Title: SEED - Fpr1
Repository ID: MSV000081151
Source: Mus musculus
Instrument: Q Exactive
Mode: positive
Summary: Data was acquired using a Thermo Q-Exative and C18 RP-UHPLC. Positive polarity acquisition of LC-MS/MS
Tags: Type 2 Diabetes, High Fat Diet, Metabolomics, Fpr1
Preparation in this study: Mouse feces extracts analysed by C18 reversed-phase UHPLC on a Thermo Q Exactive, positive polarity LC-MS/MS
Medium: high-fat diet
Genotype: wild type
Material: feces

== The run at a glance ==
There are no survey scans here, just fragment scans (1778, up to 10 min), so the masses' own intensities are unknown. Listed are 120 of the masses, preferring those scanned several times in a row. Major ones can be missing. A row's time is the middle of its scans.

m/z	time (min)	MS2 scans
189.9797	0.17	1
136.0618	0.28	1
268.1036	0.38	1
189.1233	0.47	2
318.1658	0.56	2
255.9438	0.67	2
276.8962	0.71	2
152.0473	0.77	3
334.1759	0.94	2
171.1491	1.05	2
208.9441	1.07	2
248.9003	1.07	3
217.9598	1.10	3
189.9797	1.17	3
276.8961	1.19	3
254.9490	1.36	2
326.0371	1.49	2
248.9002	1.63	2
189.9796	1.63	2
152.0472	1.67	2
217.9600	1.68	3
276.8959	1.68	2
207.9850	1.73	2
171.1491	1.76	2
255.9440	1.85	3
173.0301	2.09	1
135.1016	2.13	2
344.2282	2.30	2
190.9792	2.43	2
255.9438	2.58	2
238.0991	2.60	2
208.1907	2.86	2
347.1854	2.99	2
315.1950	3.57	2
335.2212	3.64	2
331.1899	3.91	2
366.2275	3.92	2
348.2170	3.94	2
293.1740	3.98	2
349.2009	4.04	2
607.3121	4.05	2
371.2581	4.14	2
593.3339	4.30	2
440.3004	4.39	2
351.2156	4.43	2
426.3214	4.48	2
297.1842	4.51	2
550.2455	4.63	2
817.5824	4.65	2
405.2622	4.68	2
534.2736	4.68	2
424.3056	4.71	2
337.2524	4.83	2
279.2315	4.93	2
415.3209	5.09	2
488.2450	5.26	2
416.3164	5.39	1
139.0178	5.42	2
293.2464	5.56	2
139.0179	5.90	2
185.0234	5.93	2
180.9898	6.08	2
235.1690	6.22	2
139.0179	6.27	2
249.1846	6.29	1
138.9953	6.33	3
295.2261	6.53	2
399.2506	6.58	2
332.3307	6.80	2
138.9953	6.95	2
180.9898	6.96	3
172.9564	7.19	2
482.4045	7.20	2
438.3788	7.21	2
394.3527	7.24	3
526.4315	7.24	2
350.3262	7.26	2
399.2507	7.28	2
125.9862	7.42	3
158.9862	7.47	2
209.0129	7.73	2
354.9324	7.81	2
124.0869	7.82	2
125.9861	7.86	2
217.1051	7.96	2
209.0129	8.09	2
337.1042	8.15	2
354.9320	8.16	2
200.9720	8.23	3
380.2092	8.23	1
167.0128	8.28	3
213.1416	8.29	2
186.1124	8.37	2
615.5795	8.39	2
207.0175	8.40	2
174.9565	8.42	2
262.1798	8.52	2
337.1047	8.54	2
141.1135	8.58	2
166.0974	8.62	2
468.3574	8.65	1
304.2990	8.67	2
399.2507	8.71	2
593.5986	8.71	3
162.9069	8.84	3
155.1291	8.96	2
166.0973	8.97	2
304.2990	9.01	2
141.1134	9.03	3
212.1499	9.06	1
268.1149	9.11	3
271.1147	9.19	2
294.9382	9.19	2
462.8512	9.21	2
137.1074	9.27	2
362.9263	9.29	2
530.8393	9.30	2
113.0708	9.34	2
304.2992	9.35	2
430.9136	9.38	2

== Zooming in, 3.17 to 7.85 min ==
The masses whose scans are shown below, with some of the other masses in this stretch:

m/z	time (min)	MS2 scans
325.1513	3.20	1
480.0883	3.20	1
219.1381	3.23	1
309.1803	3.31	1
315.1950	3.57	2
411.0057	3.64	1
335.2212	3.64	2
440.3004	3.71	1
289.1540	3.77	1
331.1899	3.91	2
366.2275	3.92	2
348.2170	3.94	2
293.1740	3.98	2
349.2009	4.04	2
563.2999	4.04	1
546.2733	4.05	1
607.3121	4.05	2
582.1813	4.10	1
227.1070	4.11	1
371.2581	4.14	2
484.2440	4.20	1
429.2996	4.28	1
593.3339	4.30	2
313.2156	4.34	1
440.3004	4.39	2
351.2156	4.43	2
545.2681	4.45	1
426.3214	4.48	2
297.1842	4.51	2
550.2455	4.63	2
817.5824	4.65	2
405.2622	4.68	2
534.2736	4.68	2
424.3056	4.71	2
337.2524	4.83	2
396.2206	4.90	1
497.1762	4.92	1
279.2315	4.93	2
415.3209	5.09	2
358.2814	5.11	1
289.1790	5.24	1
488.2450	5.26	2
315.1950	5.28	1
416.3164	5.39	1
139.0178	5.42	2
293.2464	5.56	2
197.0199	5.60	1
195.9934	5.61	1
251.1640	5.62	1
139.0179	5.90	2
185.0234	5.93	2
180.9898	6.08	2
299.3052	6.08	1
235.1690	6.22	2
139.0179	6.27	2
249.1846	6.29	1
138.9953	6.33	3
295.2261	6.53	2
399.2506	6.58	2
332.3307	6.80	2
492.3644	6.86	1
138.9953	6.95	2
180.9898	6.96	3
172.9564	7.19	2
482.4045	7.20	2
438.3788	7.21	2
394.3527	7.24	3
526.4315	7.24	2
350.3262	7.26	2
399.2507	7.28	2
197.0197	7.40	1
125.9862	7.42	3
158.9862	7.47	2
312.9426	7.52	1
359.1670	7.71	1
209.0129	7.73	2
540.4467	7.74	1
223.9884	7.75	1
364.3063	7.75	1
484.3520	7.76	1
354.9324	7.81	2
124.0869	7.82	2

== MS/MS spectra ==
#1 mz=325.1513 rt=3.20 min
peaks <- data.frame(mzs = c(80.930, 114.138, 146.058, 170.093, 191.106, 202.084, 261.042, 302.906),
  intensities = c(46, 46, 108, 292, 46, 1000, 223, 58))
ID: The ion is C17H22N2NaO3+. Another ion of the same compound would help confirm this. Estimated probability 0.93.
Peak formulas, by exact mass:
- m/z 146.058 C7H9NNaO+
- m/z 202.084 C10H13NNaO2+

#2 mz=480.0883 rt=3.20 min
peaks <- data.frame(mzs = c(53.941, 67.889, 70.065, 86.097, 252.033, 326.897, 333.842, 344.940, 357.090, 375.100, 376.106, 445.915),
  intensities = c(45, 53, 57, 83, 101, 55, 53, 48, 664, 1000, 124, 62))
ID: Fragments with one fitting formula: 86.097 C5H12N+, 70.065 C4H8N+. No confident formula. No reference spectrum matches.

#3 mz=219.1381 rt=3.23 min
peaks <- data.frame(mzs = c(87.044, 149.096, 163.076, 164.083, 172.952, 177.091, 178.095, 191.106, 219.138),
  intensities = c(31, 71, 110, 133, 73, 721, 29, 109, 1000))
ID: The ion is C14H19O2+. Estimated probability 0.99.
Peak formulas, by exact mass:
- m/z 87.044 C4H7O2+
- m/z 149.096 C10H13O+ loss of C4H6O
- m/z 163.076 C10H11O2+ loss of C4H8
- m/z 164.083 C10H12O2+•
- m/z 177.091 C11H13O2+ loss of C3H6
- m/z 191.106 C12H15O2+ loss of C2H4
- m/z 219.138 C14H19O2+ precursor

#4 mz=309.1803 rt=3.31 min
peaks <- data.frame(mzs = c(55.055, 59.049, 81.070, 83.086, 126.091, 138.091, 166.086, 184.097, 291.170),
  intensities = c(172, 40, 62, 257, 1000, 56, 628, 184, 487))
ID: Level 4: C16H24N2O4 | [M+H]+.
Peak formulas, by exact mass:
- m/z 55.055 C4H7+
- m/z 59.049 C3H7O+
- m/z 81.070 C6H9+
- m/z 83.086 C6H11+
- m/z 126.091 C7H12NO+
- m/z 138.091 C8H12NO+
- m/z 166.086 C9H12NO2+
- m/z 184.097 C9H14NO3+
- m/z 291.170 C16H23N2O3+ loss of H2O

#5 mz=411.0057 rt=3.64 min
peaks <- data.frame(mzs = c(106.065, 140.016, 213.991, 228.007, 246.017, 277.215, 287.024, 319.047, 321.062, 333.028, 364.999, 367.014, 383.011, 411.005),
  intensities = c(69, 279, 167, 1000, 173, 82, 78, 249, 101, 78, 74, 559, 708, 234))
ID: Precursor loses CO to 383.011. Fragments with one fitting formula: 106.065 C7H8N+. Candidate ion formulas, none certain: C16H12ClN2O7S+, score 0.08. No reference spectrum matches.

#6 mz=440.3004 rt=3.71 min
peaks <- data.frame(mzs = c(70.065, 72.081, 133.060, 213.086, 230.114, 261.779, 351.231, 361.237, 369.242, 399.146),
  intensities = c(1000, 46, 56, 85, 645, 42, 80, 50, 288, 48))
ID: Ion formula probably C24H42NO6+. Estimated probability 0.85. Likely class: Steroids and steroid derivatives. A better scan would help confirm this.
Peak formulas, by exact mass:
- m/z 351.231 C24H31O2+
- m/z 361.237 C22H33O4+
- m/z 369.242 C24H33O3+

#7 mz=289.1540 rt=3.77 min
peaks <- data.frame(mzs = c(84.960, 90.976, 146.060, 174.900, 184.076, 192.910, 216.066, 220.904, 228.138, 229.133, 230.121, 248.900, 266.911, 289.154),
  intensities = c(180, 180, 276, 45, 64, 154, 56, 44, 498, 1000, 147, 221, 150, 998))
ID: Precursor loses C2H4O2 to 229.133. Candidate ion formulas, none certain: C16H21N2O3+, score 0.31. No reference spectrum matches.

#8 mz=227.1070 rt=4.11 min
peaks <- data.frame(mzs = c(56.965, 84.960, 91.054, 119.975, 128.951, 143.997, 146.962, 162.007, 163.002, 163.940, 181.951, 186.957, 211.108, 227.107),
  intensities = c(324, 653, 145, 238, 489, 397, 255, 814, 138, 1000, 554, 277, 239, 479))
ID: Ion formula probably C15H15O2+. The call may need more than this one scan. Much of the strong signal is not assigned to this ion.

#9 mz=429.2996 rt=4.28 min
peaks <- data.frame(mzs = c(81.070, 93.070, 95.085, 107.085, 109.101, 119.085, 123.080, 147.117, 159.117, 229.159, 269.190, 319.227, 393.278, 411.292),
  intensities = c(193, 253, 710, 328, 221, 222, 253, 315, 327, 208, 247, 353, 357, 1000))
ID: The ion is C27H41O4+. Estimated probability 0.98. Likely class: Steroids and steroid derivatives.
Peak formulas, by exact mass:
- m/z 81.070 C6H9+
- m/z 93.070 C7H9+
- m/z 95.085 C7H11+
- m/z 107.085 C8H11+
- m/z 109.101 C8H13+
- m/z 119.085 C9H11+
- m/z 123.080 C8H11O+
- m/z 147.117 C11H15+
- m/z 159.117 C12H15+
- m/z 229.159 C16H21O+
- m/z 269.190 C19H25O+
- m/z 319.227 C20H31O3+
- m/z 393.278 C27H37O2+ loss of 2 H2O

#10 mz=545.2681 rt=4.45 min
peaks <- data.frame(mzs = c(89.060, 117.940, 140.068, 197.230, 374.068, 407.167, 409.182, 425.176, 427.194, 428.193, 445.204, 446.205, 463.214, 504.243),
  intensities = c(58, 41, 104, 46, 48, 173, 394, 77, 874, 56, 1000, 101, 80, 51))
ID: Fragments with one fitting formula: 89.060 C4H9O2+. Candidate ion formulas, none certain: C23H42N2NaO11+, score 0.13. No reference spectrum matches.

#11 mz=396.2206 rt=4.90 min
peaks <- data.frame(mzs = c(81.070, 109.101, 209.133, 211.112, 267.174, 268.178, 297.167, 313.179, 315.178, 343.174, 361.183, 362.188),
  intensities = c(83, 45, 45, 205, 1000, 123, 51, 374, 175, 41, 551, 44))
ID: C21H34NO4S+; most likely C21H30O4S as [M+NH4]+. No structure assigned. Estimated probability 0.88.
Peak formulas, by exact mass:
- m/z 81.070 C6H9+
- m/z 109.101 C8H13+
- m/z 209.133 C16H17+
- m/z 211.112 C15H15O+
- m/z 267.174 C19H23O+
- m/z 297.167 C20H25S+
- m/z 313.179 C20H25O3+
- m/z 315.178 C20H27OS+
- m/z 343.174 C21H27O2S+ loss of 2 H2O + NH3
- m/z 361.183 C21H29O3S+ loss of H2O + NH3

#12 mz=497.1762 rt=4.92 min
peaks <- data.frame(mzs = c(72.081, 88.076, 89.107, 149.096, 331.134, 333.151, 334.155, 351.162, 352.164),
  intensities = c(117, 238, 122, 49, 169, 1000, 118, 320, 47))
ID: Fragments with one fitting formula: 89.107 C4H13N2+, 88.076 C4H10NO+, 72.081 C4H10N+. No confident formula. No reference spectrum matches.

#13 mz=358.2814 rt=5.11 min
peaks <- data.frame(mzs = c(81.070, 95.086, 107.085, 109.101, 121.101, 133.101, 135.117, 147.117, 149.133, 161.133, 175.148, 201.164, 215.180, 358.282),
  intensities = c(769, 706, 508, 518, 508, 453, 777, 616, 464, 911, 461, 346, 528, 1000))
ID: Fragments with one fitting formula: 161.133 C12H17+, 149.133 C11H17+, 147.117 C11H15+, 135.117 C10H15+, 133.101 C10H13+, 121.101 C9H13+, 109.101 C8H13+, 107.085 C8H11+, 95.086 C7H11+, 81.070 C6H9+. No confident formula. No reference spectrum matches.

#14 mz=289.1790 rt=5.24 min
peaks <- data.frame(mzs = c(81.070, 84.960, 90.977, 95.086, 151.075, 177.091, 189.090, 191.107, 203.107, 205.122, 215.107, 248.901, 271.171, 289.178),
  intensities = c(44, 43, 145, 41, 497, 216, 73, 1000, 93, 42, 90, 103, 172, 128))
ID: C18H25O3+; most likely C18H24O3 as [M+H]+. No structure assigned. Estimated probability 0.78.
Peak formulas, by exact mass:
- m/z 81.070 C6H9+
- m/z 95.086 C7H11+
- m/z 151.075 C9H11O2+
- m/z 177.091 C11H13O2+
- m/z 189.090 C12H13O2+
- m/z 191.107 C12H15O2+ loss of C6H10O
- m/z 203.107 C13H15O2+ loss of C5H10O
- m/z 205.122 C13H17O2+ loss of C5H8O
- m/z 215.107 C14H15O2+ loss of C4H10O
- m/z 289.178 C18H25O3+ precursor

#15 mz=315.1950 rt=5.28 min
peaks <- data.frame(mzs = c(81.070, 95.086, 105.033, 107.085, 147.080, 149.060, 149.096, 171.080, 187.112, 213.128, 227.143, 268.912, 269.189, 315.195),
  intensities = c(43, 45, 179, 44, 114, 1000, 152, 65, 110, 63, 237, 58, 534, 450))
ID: Tentatively CC(C)c1ccc2c(c1)C(=O)CC1C(C)(C(=O)O)CCCC21C or a related isomer (C20H26O3, [M+H]+). Estimated probability 0.68.
Structure candidates, most likely first:
- CC(C)c1ccc2c(c1)C(=O)CC1C(C)(C(=O)O)CCCC21C as [M+H]+: 0.30
- CC(C)(O)c1ccc2c(c1)C(O)CC1C(C)(C(=O)O)CCCC21C as [M+H-H2O]+: 0.13
- 12-Oxograndiflorenic acid, C=C1CC23CCC4C(C)(C(=O)O)CCCC4(C)C2=CC(=O)C1C3 as [M+H]+: 0.07
- CC(C)(O)c1cc(O)c2c(c1)CCC1C(C)(C(=O)O)CCCC21C as [M+H-H2O]+: 0.06
- other: 0.44
Peak formulas, by exact mass:
- m/z 81.070 C6H9+
- m/z 95.086 C7H11+
- m/z 105.033 C7H5O+
- m/z 107.085 C8H11+
- m/z 147.080 C10H11O+
- m/z 149.060 C9H9O2+
- m/z 149.096 C10H13O+
- m/z 171.080 C12H11O+
- m/z 187.112 C13H15O+
- m/z 213.128 C15H17O+
- m/z 227.143 C16H19O+ loss of C4H8O2
- m/z 269.189 C19H25O+ loss of CH2O2
- m/z 315.195 C20H27O3+ precursor

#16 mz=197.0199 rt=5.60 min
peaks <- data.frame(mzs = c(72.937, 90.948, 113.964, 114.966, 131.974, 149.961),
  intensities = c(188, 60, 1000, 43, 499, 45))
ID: Reads as inorganic or metal-containing ion. Estimated probability 0.80.

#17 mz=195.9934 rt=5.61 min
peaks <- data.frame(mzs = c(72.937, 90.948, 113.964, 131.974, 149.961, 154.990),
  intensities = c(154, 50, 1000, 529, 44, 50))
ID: Reads as inorganic or metal-containing ion. Estimated probability 0.80.

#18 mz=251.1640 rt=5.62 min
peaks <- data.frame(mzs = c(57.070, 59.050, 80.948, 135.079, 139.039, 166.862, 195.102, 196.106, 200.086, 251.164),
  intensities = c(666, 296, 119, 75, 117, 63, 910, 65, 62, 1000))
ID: [M+H]+ of C15H22O3; best candidate, uncertain: 3,5-Di-Tert-Butyl-4-Hydroxybenzoic Acid, CC(C)(C)c1cc(C(=O)O)cc(C(C)(C)C)c1O. Estimated probability 0.69. Likely class: Benzene and substituted derivatives.
Structure candidates for C15H22O3 [M+H]+, most likely first:
- 3,5-Di-Tert-Butyl-4-Hydroxybenzoic Acid, CC(C)(C)c1cc(C(=O)O)cc(C(C)(C)C)c1O: 0.69
- other: 0.31
Peak formulas, by exact mass:
- m/z 57.070 C4H9+
- m/z 59.050 C3H7O+
- m/z 139.039 C7H7O3+
- m/z 195.102 C11H15O3+ loss of C4H8
- m/z 251.164 C15H23O3+ precursor

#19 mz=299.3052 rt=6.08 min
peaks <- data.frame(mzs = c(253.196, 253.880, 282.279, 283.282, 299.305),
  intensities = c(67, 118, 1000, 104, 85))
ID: Precursor loses NH3 to 282.279. Candidate ion formulas, none certain: C18H39N2O+, score 0.88. Top candidate: [M+H]+ of C18H38N2O. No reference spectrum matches.

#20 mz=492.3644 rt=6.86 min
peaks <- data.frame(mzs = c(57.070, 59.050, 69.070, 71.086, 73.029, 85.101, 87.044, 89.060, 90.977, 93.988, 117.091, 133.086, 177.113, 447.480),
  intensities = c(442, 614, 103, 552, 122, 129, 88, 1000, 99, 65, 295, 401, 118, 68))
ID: Fragments with one fitting formula: 133.086 C6H13O3+, 117.091 C6H13O2+, 89.060 C4H9O2+, 87.044 C4H7O2+, 85.101 C6H13+, 73.029 C3H5O2+, 71.086 C5H11+, 69.070 C5H9+, 59.050 C3H7O+, 57.070 C4H9+. Possible markers: 133.086 (polyethylene glycol unit), 89.060 (polyethylene glycol unit). Candidate ion formulas, none certain: C24H50N3O7+, score 0.16. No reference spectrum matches.

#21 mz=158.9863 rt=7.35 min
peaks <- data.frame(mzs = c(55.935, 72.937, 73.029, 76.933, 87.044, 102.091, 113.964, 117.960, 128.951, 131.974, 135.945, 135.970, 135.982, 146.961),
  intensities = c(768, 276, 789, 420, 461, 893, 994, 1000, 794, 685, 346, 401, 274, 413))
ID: Reads as inorganic or metal-containing ion. Estimated probability 0.80.

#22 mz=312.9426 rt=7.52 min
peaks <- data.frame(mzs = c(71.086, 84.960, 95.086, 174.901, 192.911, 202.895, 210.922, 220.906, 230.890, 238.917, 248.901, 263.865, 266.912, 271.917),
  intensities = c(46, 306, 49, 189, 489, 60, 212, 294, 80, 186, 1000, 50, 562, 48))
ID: Reads as inorganic or metal-containing ion. Estimated probability 0.80.

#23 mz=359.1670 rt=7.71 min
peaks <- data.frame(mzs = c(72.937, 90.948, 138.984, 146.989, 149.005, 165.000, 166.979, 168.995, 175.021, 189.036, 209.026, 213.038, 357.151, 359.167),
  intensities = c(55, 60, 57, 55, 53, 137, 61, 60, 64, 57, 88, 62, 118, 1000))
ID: Likely iron adduct ion: FeC17H35O2S+. Estimated probability 0.85.

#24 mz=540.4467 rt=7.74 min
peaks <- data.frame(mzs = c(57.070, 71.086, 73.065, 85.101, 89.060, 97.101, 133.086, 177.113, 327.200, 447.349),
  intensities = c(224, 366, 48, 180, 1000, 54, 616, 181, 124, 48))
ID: Tentatively CCCCCCCCCCCCCCOCCOCCOCCOCCOCCOCCOCCO or a related isomer (C28H58O8, [M+NH4]+). Estimated probability 0.61. Likely class: Organooxygen compounds.
Peak formulas, by exact mass:
- m/z 57.070 C4H9+
- m/z 71.086 C5H11+
- m/z 73.065 C4H9O+
- m/z 85.101 C6H13+
- m/z 97.101 C7H13+

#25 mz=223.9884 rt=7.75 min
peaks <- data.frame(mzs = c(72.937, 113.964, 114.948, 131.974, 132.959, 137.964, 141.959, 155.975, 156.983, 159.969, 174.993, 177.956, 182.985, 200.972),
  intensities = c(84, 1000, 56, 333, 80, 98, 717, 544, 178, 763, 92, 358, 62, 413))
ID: Reads as inorganic or metal-containing ion. Estimated probability 0.80.

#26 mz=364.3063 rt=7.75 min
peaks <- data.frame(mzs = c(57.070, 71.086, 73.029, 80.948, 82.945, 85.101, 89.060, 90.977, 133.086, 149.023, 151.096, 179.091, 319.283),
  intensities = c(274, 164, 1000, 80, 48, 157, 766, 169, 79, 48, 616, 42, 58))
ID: [M+NH4]+ of C19H38O5; probably 2-[2-(2-dodecoxyethoxy)ethoxy]ethyl formate, CCCCCCCCCCCCOCCOCCOCCOC=O or a near isomer. Estimated probability 0.72. Likely class: Carboxylic acids and derivatives.
Peak formulas, by exact mass:
- m/z 57.070 C4H9+
- m/z 71.086 C5H11+
- m/z 73.029 C3H5O2+
- m/z 85.101 C6H13+
- m/z 151.096 C6H15O4+
- m/z 179.091 C7H15O5+
- m/z 319.283 C18H39O4+ loss of CH3NO

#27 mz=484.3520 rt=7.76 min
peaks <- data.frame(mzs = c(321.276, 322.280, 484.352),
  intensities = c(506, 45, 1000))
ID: Ion formula probably C25H52NNaO4P+. A better scan would help confirm this.

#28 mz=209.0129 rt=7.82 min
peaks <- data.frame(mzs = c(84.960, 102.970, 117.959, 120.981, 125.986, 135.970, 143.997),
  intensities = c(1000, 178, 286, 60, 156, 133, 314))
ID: Reads as inorganic or metal-containing ion. Estimated probability 0.80.

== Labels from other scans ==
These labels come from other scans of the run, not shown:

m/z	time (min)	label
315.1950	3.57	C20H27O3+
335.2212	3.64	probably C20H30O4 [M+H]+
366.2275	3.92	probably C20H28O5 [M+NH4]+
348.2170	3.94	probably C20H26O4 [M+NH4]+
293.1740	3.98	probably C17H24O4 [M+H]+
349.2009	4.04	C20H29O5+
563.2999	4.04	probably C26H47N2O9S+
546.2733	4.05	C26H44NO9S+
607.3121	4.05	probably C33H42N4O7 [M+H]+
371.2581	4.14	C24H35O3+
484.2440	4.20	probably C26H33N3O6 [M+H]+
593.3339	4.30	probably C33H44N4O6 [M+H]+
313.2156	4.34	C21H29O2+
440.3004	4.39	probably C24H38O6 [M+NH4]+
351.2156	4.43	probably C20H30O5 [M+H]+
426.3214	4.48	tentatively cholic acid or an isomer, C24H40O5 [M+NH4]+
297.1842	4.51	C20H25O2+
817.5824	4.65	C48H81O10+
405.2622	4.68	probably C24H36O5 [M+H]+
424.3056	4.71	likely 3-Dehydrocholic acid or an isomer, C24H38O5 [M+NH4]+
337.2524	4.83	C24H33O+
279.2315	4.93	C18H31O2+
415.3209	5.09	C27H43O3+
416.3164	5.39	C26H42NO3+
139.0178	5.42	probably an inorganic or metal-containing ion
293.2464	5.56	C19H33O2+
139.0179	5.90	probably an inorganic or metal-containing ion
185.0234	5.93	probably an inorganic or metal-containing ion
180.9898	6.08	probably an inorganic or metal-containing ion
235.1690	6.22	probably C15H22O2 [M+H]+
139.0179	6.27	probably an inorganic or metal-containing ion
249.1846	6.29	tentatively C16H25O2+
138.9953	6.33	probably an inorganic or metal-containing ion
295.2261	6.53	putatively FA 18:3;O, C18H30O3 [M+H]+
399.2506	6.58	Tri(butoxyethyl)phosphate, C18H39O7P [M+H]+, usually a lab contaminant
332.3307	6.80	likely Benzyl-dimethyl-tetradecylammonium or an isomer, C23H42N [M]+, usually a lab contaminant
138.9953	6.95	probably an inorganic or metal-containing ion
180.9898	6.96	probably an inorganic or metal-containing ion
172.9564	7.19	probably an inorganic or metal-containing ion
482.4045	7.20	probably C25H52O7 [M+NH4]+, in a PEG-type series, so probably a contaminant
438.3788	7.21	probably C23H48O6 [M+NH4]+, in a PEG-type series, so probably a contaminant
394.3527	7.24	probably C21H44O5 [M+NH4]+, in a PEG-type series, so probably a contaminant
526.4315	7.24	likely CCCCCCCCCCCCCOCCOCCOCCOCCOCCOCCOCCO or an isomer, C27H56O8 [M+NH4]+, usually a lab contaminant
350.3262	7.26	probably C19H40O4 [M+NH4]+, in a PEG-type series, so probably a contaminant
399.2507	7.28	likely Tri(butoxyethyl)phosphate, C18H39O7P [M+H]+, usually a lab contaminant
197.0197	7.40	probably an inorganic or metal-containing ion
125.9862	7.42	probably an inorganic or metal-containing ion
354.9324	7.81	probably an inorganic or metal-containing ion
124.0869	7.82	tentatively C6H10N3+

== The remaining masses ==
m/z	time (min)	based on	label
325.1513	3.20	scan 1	probably C17H22N2NaO3+
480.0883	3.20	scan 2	unassigned
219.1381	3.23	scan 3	C14H19O2+
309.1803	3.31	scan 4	probably C16H24N2O4 [M+H]+
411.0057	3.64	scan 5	unassigned
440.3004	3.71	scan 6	tentatively C24H42NO6+
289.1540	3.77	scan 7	unassigned
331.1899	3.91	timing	probably [M+H-H2O]+ of the molecule that gives 366.2275 (C20H28O5)
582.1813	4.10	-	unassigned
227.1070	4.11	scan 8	tentatively C15H15O2+ (the spectrum may be mixed)
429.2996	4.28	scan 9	C27H41O4+
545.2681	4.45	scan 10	unassigned
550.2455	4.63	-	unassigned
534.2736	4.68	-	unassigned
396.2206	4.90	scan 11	probably C21H30O4S [M+NH4]+
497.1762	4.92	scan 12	unassigned
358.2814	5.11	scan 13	unassigned
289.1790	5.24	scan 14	probably C18H24O3 [M+H]+
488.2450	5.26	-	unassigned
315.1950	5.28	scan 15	tentatively CC(C)c1ccc2c(c1)C(=O)CC1C(C)(C(=O)O)CCCC21C or an isomer, C20H26O3 [M+H]+
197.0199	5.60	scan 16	probably an inorganic or metal-containing ion
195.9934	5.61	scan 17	probably an inorganic or metal-containing ion
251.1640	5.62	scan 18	tentatively 3,5-Di-Tert-Butyl-4-Hydroxybenzoic Acid, C15H22O3 [M+H]+, usually a lab contaminant
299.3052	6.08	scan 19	unassigned
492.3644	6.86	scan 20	unassigned
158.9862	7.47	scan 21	probably an inorganic or metal-containing ion
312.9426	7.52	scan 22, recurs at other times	probably an inorganic or metal-containing ion (perhaps background, or a peak's tail)
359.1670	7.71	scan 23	probably an iron adduct ion
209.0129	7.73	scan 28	probably an inorganic or metal-containing ion
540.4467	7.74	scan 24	tentatively CCCCCCCCCCCCCCOCCOCCOCCOCCOCCOCCOCCO or an isomer, C28H58O8 [M+NH4]+, usually a lab contaminant
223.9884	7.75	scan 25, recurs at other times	probably an inorganic or metal-containing ion (perhaps background, or a peak's tail)
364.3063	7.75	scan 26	likely 2-[2-(2-dodecoxyethoxy)ethoxy]ethyl formate or an isomer, C19H38O5 [M+NH4]+, usually a lab contaminant
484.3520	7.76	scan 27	tentatively C25H52NNaO4P+

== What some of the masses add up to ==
- At 3.92 min, 2 masses probably come from one molecule, C20H28O5: 366.2275 [M+NH4]+ and 331.1899 [M+H-H2O]+.